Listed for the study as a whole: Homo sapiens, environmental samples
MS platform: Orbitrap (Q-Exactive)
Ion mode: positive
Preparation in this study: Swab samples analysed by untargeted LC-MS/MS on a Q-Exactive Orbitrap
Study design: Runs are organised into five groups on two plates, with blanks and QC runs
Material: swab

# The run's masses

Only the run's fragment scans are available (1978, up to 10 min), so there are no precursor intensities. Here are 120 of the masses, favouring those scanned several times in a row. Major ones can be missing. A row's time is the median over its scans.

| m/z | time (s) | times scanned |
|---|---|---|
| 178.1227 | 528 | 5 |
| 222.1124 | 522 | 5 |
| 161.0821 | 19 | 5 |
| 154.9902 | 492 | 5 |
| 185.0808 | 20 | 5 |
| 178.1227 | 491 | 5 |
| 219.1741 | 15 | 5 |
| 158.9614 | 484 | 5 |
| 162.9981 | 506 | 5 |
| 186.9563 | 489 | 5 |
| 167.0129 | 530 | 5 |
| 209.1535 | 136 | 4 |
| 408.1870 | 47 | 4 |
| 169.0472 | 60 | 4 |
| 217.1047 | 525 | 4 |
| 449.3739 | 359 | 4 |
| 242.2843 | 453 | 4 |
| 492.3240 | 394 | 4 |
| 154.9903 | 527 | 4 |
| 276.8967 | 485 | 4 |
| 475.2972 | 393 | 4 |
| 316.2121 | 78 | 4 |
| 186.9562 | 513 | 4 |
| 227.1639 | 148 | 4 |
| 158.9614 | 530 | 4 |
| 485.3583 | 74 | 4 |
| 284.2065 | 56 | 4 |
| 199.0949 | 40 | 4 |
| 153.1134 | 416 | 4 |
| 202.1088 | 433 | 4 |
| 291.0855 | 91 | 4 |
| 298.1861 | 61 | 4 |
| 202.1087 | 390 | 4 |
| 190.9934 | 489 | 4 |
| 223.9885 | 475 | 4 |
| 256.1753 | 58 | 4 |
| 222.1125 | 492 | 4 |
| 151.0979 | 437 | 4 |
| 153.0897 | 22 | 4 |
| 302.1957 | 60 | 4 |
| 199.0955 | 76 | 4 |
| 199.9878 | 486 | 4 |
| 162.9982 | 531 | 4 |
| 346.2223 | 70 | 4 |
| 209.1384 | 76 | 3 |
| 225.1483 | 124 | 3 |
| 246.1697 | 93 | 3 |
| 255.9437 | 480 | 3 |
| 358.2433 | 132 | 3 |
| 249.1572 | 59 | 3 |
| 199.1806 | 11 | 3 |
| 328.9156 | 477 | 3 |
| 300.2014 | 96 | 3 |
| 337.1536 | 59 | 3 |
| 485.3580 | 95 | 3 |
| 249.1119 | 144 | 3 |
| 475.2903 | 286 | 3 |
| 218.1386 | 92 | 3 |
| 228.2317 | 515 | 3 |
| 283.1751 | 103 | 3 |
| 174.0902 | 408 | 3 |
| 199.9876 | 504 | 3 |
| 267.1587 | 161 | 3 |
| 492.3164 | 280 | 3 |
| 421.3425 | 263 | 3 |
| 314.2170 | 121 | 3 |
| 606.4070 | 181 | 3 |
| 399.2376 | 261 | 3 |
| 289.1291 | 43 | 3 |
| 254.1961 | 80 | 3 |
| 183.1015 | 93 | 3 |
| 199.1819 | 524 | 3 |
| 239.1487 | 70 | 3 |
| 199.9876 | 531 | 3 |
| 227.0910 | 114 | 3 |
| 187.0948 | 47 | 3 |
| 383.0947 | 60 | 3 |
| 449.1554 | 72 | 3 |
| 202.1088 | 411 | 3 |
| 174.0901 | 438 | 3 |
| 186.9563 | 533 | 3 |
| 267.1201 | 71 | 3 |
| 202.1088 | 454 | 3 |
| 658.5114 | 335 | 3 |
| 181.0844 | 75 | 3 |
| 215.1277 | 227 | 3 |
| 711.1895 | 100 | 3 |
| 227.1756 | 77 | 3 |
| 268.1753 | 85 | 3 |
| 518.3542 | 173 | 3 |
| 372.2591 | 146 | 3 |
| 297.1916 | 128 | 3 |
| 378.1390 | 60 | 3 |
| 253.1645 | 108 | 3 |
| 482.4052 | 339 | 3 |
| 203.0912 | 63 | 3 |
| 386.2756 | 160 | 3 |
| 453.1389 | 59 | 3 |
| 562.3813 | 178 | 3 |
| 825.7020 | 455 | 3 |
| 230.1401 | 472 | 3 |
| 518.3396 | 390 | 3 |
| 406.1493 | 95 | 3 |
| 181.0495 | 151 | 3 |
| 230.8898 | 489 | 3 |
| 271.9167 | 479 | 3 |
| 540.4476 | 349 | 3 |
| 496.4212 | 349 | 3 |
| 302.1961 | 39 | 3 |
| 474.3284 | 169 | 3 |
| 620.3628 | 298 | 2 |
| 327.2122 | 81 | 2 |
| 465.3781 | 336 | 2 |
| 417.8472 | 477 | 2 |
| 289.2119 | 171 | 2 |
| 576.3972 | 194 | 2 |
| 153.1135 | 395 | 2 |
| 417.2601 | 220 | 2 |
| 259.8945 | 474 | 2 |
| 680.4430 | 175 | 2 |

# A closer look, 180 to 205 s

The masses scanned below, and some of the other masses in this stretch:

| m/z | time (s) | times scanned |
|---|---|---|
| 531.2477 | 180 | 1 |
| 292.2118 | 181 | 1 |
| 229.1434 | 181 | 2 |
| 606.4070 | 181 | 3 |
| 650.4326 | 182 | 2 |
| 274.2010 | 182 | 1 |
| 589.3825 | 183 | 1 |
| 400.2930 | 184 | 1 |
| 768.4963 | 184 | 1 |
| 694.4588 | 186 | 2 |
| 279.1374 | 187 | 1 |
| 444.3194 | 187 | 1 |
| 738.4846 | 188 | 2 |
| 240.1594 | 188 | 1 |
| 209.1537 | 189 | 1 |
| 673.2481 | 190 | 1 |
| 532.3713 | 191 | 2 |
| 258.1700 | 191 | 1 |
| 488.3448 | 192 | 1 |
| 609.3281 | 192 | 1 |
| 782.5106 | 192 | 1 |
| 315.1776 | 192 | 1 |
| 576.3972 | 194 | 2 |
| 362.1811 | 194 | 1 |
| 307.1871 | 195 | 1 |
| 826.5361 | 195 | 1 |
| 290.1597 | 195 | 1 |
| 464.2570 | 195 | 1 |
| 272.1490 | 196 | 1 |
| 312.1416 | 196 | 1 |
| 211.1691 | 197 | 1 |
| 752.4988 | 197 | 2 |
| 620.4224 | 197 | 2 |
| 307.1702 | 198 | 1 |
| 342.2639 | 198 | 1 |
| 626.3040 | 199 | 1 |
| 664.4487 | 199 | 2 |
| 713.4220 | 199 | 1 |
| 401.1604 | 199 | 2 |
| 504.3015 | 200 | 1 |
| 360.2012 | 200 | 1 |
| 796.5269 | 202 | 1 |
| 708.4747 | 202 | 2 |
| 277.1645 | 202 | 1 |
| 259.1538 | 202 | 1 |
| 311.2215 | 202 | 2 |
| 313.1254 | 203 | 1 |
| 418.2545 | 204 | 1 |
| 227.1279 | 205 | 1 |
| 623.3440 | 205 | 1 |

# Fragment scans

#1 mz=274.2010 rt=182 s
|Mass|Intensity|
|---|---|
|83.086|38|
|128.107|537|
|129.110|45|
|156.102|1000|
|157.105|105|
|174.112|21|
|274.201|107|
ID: The ion is C14H28NO4+.
Peak assignments:
274.201 = C14H28NO4+ (precursor)
156.102 = C8H14NO2+
128.107 = C7H14NO+

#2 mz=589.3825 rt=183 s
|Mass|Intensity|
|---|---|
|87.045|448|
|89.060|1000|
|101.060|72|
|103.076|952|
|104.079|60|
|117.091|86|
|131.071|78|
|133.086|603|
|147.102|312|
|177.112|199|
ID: By mass alone: 147.102 C7H15O3+, 131.071 C6H11O3+, 117.091 C6H13O2+, 103.076 C5H11O2+, 101.060 C5H9O2+, 89.060 C4H9O2+, 87.045 C4H7O2+. No confident formula. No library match.

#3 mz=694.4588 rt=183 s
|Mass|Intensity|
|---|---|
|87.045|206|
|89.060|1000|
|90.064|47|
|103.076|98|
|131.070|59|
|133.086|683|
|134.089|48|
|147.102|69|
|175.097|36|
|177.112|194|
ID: Ion C31H68NO15+, likely [M+NH4]+ of C31H64O15; structure open. Class: Organooxygen compounds.
Peak assignments:
147.102 = C7H15O3+
131.070 = C6H11O3+
103.076 = C5H11O2+
89.060 = C4H9O2+
87.045 = C4H7O2+

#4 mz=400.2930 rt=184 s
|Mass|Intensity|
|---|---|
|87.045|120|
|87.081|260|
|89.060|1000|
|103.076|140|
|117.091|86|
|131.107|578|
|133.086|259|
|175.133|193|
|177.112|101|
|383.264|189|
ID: By mass alone: 131.107 C7H15O2+, 117.091 C6H13O2+, 103.076 C5H11O2+, 89.060 C4H9O2+, 87.081 C5H11O+, 87.045 C4H7O2+. No confident formula. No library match.

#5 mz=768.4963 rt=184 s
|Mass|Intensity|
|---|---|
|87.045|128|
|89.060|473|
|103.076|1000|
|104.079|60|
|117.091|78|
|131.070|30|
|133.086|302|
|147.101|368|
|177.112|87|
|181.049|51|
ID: Tentatively COCCOCCOCCOCCOCCOCCOCCOCCOCCOCCOCCOCCOCCOCCOCCOCCOC (C34H70O17, [M+NH4]+). Class: Organooxygen compounds.
Peak assignments:
181.049 = C9H9O4+
147.101 = C7H15O3+
117.091 = C6H13O2+
103.076 = C5H11O2+
89.060 = C4H9O2+
87.045 = C4H7O2+
Ranked candidates for C34H70O17 [M+NH4]+:
62% COCCOCCOCCOCCOCCOCCOCCOCCOCCOCCOCCOCCOCCOCCOCCOCCOC
38% not listed

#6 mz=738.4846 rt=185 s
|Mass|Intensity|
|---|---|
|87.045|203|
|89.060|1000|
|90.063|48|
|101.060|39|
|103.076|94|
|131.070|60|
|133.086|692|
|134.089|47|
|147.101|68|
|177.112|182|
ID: Ion C33H72NO16+, likely [M+NH4]+ of C33H68O16; structure open. Class: Organooxygen compounds.
Peak assignments:
147.101 = C7H15O3+
131.070 = C6H11O3+
103.076 = C5H11O2+
89.060 = C4H9O2+
87.045 = C4H7O2+
Ranked candidates for C33H68O16 [M+NH4]+:
20% CCCOCCOCCOCCOCCOCCOCCOCCOCCOCCOCCOCCOCCOCCOCCOCCO
80% not listed

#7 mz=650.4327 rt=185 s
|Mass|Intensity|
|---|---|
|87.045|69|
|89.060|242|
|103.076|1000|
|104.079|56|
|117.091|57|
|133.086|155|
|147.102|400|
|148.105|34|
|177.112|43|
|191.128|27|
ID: Ion C29H64NO14+, likely [M+NH4]+ of C29H60O14; structure open. Class: Organooxygen compounds.
Peak assignments:
147.102 = C7H15O3+
117.091 = C6H13O2+
103.076 = C5H11O2+
89.060 = C4H9O2+
87.045 = C4H7O2+
Ranked candidates for C29H60O14 [M+NH4]+:
23% CCOCCOCCOCCOCCOCCOCCOCCOCCOCCOCCOCCOCCOCCOC
77% not listed

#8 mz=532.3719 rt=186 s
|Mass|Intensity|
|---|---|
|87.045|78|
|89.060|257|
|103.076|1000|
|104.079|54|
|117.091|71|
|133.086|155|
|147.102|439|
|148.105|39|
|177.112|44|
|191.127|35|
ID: By mass alone: 147.102 C7H15O3+, 117.091 C6H13O2+, 103.076 C5H11O2+, 89.060 C4H9O2+, 87.045 C4H7O2+. No confident formula. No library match.

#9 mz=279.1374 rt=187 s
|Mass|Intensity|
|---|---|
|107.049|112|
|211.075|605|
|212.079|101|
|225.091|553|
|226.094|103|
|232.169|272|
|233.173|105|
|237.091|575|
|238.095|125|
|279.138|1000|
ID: [M+H]+ of C19H18O2; a weak lead is Oc1ccc2cc1Oc1ccc(cc1)CCC=CC=CC2 or something close to it.
Peak assignments:
279.138 = C19H19O2+ (precursor)
237.091 = C16H13O2+
225.091 = C15H13O2+
211.075 = C14H11O2+
107.049 = C7H7O+
Ranked candidates for C19H18O2 [M+H]+:
41% Oc1ccc2cc1Oc1ccc(cc1)CCC=CC=CC2
3% Oc1ccc2cc1-c1cc(ccc1O)CCC=CC=CC2
56% not listed

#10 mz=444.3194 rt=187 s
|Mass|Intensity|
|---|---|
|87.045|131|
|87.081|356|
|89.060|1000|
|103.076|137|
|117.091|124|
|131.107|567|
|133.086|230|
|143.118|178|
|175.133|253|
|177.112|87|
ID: By mass alone: 143.118 C7H15N2O+, 131.107 C7H15O2+, 117.091 C6H13O2+, 103.076 C5H11O2+, 89.060 C4H9O2+, 87.081 C5H11O+, 87.045 C4H7O2+. No confident formula. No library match.

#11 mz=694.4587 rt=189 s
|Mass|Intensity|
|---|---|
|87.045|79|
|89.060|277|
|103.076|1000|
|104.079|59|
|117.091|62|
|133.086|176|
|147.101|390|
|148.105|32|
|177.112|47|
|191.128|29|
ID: Ion C31H68NO15+, likely [M+NH4]+ of C31H64O15; structure open. Class: Organooxygen compounds. This scan alone may not settle the call.
Peak assignments:
147.101 = C7H15O3+
117.091 = C6H13O2+
103.076 = C5H11O2+
89.060 = C4H9O2+
87.045 = C4H7O2+

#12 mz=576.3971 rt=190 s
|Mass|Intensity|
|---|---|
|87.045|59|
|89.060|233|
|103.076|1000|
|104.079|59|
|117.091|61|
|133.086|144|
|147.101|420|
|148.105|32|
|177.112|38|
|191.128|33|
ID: Ion C26H58NO12+, likely [M+NH4]+ of C26H54O12; structure open. Class: Organooxygen compounds.
Peak assignments:
147.101 = C7H15O3+
117.091 = C6H13O2+
103.076 = C5H11O2+
89.060 = C4H9O2+
87.045 = C4H7O2+
Ranked candidates for C26H54O12 [M+NH4]+:
47% COCCOCCOCCOCCOCCOCCOCCOCCOCCOCCOCCOC(C)C
10% CCCOCCOCCOCCOCCOCCOCCOCCOCCOCCOCCOCCOC
3% CCOCCOCCOCCOCCOCCOCCOCCOCCOCCOCCOCCOCC
40% not listed

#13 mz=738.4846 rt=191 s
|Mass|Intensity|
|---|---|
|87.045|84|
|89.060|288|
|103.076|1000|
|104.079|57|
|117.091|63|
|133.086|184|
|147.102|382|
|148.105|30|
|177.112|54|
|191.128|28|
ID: Ion C33H72NO16+, likely [M+NH4]+ of C33H68O16; structure open. This scan alone may not settle the call.
Peak assignments:
147.102 = C7H15O3+
117.091 = C6H13O2+
103.076 = C5H11O2+
89.060 = C4H9O2+
87.045 = C4H7O2+
Ranked candidates for C33H68O16 [M+NH4]+:
14% CCCOCCOCCOCCOCCOCCOCCOCCOCCOCCOCCOCCOCCOCCOCCOCCO
86% not listed

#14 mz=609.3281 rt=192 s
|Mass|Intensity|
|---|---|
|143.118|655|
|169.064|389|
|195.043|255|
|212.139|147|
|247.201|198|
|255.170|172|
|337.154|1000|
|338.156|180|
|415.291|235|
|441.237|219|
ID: By mass alone: 143.118 C7H15N2O+. No confident formula. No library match.

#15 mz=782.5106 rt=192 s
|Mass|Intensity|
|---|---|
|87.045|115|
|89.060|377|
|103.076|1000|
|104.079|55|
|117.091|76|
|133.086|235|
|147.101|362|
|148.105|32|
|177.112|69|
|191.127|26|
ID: By mass alone: 147.101 C7H15O3+, 117.091 C6H13O2+, 103.076 C5H11O2+, 89.060 C4H9O2+, 87.045 C4H7O2+. No confident formula. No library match.

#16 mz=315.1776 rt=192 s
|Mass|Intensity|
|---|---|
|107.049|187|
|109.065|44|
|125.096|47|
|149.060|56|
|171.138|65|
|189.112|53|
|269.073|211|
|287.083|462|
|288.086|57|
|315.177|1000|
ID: By mass alone: 125.096 C8H13O+, 109.065 C7H9O+, 107.049 C7H7O+. No confident formula. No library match.

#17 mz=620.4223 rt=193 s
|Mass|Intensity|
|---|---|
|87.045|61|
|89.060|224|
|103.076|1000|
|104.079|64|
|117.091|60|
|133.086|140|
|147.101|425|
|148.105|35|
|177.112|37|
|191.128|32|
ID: Ion C28H62NO13+, likely [M+NH4]+ of C28H58O13; structure open.
Peak assignments:
147.101 = C7H15O3+
117.091 = C6H13O2+
103.076 = C5H11O2+
89.060 = C4H9O2+
87.045 = C4H7O2+

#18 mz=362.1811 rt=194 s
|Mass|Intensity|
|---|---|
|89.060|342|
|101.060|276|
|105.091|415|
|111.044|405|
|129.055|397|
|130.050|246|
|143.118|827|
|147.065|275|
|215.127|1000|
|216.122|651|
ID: Tentative composition C16H28NO8+. The call may need more than this one scan.
Peak assignments:
215.127 = C11H19O4+
147.065 = C6H11O4+
129.055 = C6H9O3+
111.044 = C6H7O2+
105.091 = C5H13O2+
101.060 = C5H9O2+
89.060 = C4H9O2+

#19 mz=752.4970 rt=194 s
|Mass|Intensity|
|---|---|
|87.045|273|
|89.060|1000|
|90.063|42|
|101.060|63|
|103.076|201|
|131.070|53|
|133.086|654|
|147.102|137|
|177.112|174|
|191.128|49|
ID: Ion C34H74NO16+, likely [M+NH4]+ of C34H70O16; structure open.
Peak assignments:
191.128 = C9H19O4+
147.102 = C7H15O3+
131.070 = C6H11O3+
103.076 = C5H11O2+
101.060 = C5H9O2+
89.060 = C4H9O2+
87.045 = C4H7O2+

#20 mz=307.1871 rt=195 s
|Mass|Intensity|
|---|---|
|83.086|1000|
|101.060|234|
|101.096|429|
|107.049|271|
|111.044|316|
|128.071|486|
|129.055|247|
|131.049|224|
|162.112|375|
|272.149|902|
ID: By mass alone: 162.112 C7H16NO3+, 129.055 C6H9O3+, 128.071 C6H10NO2+, 111.044 C6H7O2+, 107.049 C7H7O+, 101.096 C6H13O+, 101.060 C5H9O2+, 83.086 C6H11+. No confident formula. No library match.

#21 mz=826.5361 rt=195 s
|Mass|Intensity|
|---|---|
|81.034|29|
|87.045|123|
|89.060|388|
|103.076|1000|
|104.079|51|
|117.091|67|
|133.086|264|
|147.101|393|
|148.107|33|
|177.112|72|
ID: Tentative composition C37H80NO18+.
Peak assignments:
147.101 = C7H15O3+
117.091 = C6H13O2+
103.076 = C5H11O2+
89.060 = C4H9O2+
87.045 = C4H7O2+
Ranked candidates for C37H76O18 [M+NH4]+:
13% CCOCCOCCOCCOCCOCCOCCOCCOCCOCCOCCOCCOCCOCCOCCOCCOCCOCCOC
87% not listed

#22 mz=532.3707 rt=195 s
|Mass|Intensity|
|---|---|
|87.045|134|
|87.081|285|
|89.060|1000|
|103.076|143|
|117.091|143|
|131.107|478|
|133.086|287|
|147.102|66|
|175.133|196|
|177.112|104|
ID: Ion C24H54NO11+, likely [M+NH4]+ of C24H50O11; structure open. Class: Organooxygen compounds.
Peak assignments:
175.133 = C9H19O3+
147.102 = C7H15O3+
131.107 = C7H15O2+
117.091 = C6H13O2+
103.076 = C5H11O2+
89.060 = C4H9O2+
87.081 = C5H11O+
87.045 = C4H7O2+

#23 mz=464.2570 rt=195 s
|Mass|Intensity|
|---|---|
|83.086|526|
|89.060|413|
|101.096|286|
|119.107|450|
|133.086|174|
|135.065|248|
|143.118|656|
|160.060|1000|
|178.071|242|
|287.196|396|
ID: By mass alone: 143.118 C7H15N2O+, 119.107 C6H15O2+, 101.096 C6H13O+, 89.060 C4H9O2+, 83.086 C6H11+. No confident formula. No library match.

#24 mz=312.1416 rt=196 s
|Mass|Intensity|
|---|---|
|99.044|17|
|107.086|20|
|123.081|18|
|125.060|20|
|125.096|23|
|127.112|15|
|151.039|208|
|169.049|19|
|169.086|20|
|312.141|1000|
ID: Tentative composition C13H23NNaO6+. This ion alone may not settle the call.
Peak assignments:
312.141 = C13H23NNaO6+ (precursor)
169.086 = C9H13O3+
169.049 = C8H9O4+
151.039 = C8H7O3+
127.112 = C8H15O+
125.096 = C8H13O+
125.060 = C7H9O2+
123.081 = C8H11O+
107.086 = C8H11+
99.044 = C5H7O2+

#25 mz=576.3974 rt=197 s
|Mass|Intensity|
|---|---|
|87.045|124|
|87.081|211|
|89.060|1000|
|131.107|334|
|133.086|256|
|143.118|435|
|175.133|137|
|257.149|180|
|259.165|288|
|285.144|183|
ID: By mass alone: 143.118 C7H15N2O+, 131.107 C7H15O2+, 89.060 C4H9O2+, 87.081 C5H11O+, 87.045 C4H7O2+. No confident formula. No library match.

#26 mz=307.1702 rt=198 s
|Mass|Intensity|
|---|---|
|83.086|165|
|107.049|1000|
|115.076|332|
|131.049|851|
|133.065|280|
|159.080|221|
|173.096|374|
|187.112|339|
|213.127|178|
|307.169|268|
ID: The ion is C21H23O2+.
Peak assignments:
307.169 = C21H23O2+ (precursor)
213.127 = C15H17O+
187.112 = C13H15O+
173.096 = C12H13O+
159.080 = C11H11O+
133.065 = C9H9O+
131.049 = C9H7O+
115.076 = C6H11O2+
107.049 = C7H7O+
83.086 = C6H11+

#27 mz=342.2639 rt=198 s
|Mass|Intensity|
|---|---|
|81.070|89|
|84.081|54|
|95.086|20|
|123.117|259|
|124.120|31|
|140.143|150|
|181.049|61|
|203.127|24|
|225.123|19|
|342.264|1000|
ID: The ion is C19H36NO4+.
Peak assignments:
342.264 = C19H36NO4+ (precursor)
203.127 = C10H19O4+
140.143 = C9H18N+
123.117 = C9H15+
95.086 = C7H11+
84.081 = C5H10N+
81.070 = C6H9+

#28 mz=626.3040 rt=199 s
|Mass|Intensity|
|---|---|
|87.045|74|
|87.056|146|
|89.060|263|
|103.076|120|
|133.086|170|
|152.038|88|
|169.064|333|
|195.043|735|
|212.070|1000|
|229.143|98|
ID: By mass alone: 103.076 C5H11O2+, 89.060 C4H9O2+, 87.056 C3H7N2O+, 87.045 C4H7O2+. No confident formula. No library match.

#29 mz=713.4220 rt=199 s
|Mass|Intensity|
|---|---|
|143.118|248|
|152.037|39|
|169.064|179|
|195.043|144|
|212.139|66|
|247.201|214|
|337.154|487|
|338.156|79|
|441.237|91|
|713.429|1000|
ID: By mass alone: 143.118 C7H15N2O+. No confident formula. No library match.

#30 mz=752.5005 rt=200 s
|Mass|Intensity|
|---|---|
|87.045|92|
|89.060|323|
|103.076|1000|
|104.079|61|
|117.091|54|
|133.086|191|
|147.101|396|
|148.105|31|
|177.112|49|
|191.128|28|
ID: Ion C34H74NO16+, likely [M+NH4]+ of C34H70O16; structure open. Class: Organooxygen compounds.
Peak assignments:
147.101 = C7H15O3+
117.091 = C6H13O2+
103.076 = C5H11O2+
89.060 = C4H9O2+
87.045 = C4H7O2+
Ranked candidates for C34H70O16 [M+NH4]+:
27% CCCOCCOCCOCCOCCOCCOCCOCCOCCOCCOCCOCCOCCOCCOCCOCCOC
5% COCCOCCOCCOCCOCCOCCOCCOCCOCCOCCOCCOCCOCCOCCOCCOC(C)C (in silico)
68% not listed

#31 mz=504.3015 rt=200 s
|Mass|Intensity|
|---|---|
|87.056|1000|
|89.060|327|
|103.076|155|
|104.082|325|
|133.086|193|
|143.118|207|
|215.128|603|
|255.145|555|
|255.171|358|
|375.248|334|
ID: By mass alone: 143.118 C7H15N2O+, 104.082 C3H10N3O+, 103.076 C5H11O2+, 89.060 C4H9O2+, 87.056 C3H7N2O+. No confident formula. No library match.

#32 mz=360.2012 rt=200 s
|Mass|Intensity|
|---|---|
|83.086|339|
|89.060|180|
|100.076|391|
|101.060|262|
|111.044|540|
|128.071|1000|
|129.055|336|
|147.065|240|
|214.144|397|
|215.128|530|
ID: Ion C17H30NO7+, likely [M+H]+ of C17H29NO7; structure open.
Peak assignments:
215.128 = C11H19O4+
214.144 = C11H20NO3+
147.065 = C6H11O4+
129.055 = C6H9O3+
128.071 = C6H10NO2+
111.044 = C6H7O2+
101.060 = C5H9O2+
100.076 = C5H10NO+
89.060 = C4H9O2+
83.086 = C6H11+

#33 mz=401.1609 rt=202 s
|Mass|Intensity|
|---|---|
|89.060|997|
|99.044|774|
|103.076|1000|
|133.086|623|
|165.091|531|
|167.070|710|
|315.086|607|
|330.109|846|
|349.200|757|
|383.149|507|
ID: By mass alone: 103.076 C5H11O2+, 99.044 C5H7O2+, 89.060 C4H9O2+. No confident formula. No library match.

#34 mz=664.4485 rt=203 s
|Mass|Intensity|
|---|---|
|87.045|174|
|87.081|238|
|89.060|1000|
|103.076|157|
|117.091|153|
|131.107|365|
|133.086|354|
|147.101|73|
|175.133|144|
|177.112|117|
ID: Ion C30H66NO14+, likely [M+NH4]+ of C30H62O14; structure open.
Peak assignments:
175.133 = C9H19O3+
147.101 = C7H15O3+
131.107 = C7H15O2+
117.091 = C6H13O2+
103.076 = C5H11O2+
89.060 = C4H9O2+
87.081 = C5H11O+
87.045 = C4H7O2+

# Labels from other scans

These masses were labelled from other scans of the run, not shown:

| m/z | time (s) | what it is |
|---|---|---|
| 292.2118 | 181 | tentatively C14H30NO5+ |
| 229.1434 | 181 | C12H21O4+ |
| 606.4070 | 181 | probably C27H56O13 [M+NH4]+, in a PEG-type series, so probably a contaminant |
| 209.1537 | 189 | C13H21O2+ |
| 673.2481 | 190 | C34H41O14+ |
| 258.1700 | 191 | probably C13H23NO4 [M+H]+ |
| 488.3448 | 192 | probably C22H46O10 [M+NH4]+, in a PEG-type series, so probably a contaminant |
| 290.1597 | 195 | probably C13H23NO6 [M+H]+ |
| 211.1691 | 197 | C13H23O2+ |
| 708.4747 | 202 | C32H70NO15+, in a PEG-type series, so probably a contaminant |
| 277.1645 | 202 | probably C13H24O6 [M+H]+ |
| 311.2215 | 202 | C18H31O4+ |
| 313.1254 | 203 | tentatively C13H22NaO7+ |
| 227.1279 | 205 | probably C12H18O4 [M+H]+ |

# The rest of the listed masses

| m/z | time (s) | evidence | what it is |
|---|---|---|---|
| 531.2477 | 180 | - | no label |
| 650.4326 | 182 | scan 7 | probably C29H60O14 [M+NH4]+, in a PEG-type series, so probably a contaminant |
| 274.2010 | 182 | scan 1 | C14H28NO4+ |
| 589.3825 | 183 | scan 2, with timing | probably [M+H]+ of the molecule that gives 606.4070 (C27H56O13), in a PEG-type series, so probably a contaminant |
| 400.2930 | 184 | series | probably a PEG-type polymer or detergent, in a series 44.026 Da apart in neutral mass |
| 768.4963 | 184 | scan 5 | tentatively COCCOCCOCCOCCOCCOCCOCCOCCOCCOCCOCCOCCOCCOCCOCCOCCOC, C34H70O17 [M+NH4]+, usually a lab contaminant |
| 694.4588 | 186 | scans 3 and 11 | probably C31H64O15 [M+NH4]+, in a PEG-type series, so probably a contaminant |
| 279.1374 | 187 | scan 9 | tentatively Oc1ccc2cc1Oc1ccc(cc1)CCC=CC=CC2 or an isomer, C19H18O2 [M+H]+ |
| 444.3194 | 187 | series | probably a PEG-type polymer or detergent, in a series 44.026 Da apart in neutral mass |
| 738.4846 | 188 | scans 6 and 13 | probably C33H68O16 [M+NH4]+, in a PEG-type series, so probably a contaminant |
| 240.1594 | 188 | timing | probably [M+H-H2O]+ of the molecule that gives 258.1700 (C13H23NO4) |
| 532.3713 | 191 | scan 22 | probably C24H50O11 [M+NH4]+, in a PEG-type series, so probably a contaminant |
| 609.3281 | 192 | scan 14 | no label |
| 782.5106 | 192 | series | probably a PEG-type polymer or detergent, in a series 44.026 Da apart in neutral mass |
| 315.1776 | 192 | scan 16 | no label |
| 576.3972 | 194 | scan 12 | probably C26H54O12 [M+NH4]+, in a PEG-type series, so probably a contaminant |
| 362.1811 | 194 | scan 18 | tentatively C16H28NO8+ |
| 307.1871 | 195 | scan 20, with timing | probably [M+NH4]+ of the molecule that gives 290.1597 (C13H23NO6) |
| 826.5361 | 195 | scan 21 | tentatively C37H80NO18+, in a PEG-type series, so probably a contaminant |
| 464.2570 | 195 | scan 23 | no label |
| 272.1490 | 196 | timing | probably [M+H-H2O]+ of the molecule that gives 290.1597 (C13H23NO6) |
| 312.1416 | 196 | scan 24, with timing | probably [M+Na]+ of the molecule that gives 290.1597 (C13H23NO6) |
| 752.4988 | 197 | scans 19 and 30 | probably C34H70O16 [M+NH4]+, in a PEG-type series, so probably a contaminant |
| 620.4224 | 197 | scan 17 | probably C28H58O13 [M+NH4]+, in a PEG-type series, so probably a contaminant |
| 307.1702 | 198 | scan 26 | C21H23O2+ |
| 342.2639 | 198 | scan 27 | C19H36NO4+ |
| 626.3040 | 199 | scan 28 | no label |
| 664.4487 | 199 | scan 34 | probably C30H62O14 [M+NH4]+, in a PEG-type series, so probably a contaminant |
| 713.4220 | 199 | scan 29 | no label |
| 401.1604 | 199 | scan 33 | no label |
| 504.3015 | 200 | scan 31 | no label |
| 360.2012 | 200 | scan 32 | probably C17H29NO7 [M+H]+ |
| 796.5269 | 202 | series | probably a PEG-type polymer or detergent, in a series 44.026 Da apart in neutral mass |
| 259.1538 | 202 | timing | probably [M+H-H2O]+ of the molecule that gives 277.1645 (C13H24O6) |
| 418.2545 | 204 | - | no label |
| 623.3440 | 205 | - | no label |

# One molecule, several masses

- At 181 s, 2 masses probably come from one molecule, C27H56O13, in a PEG-type series, so probably a contaminant: 606.4070 [M+NH4]+ and 589.3825 [M+H]+.
- At 191 s, 2 masses probably come from one molecule, C13H23NO4: 258.1700 [M+H]+ and 240.1594 [M+H-H2O]+.
- At 195 s, 4 masses probably come from one molecule, C13H23NO6: 290.1597 [M+H]+, 312.1416 [M+Na]+, 307.1871 [M+NH4]+ and 272.1490 [M+H-H2O]+.
- At 202 s, 2 masses probably come from one molecule, C13H24O6: 277.1645 [M+H]+ and 259.1538 [M+H-H2O]+.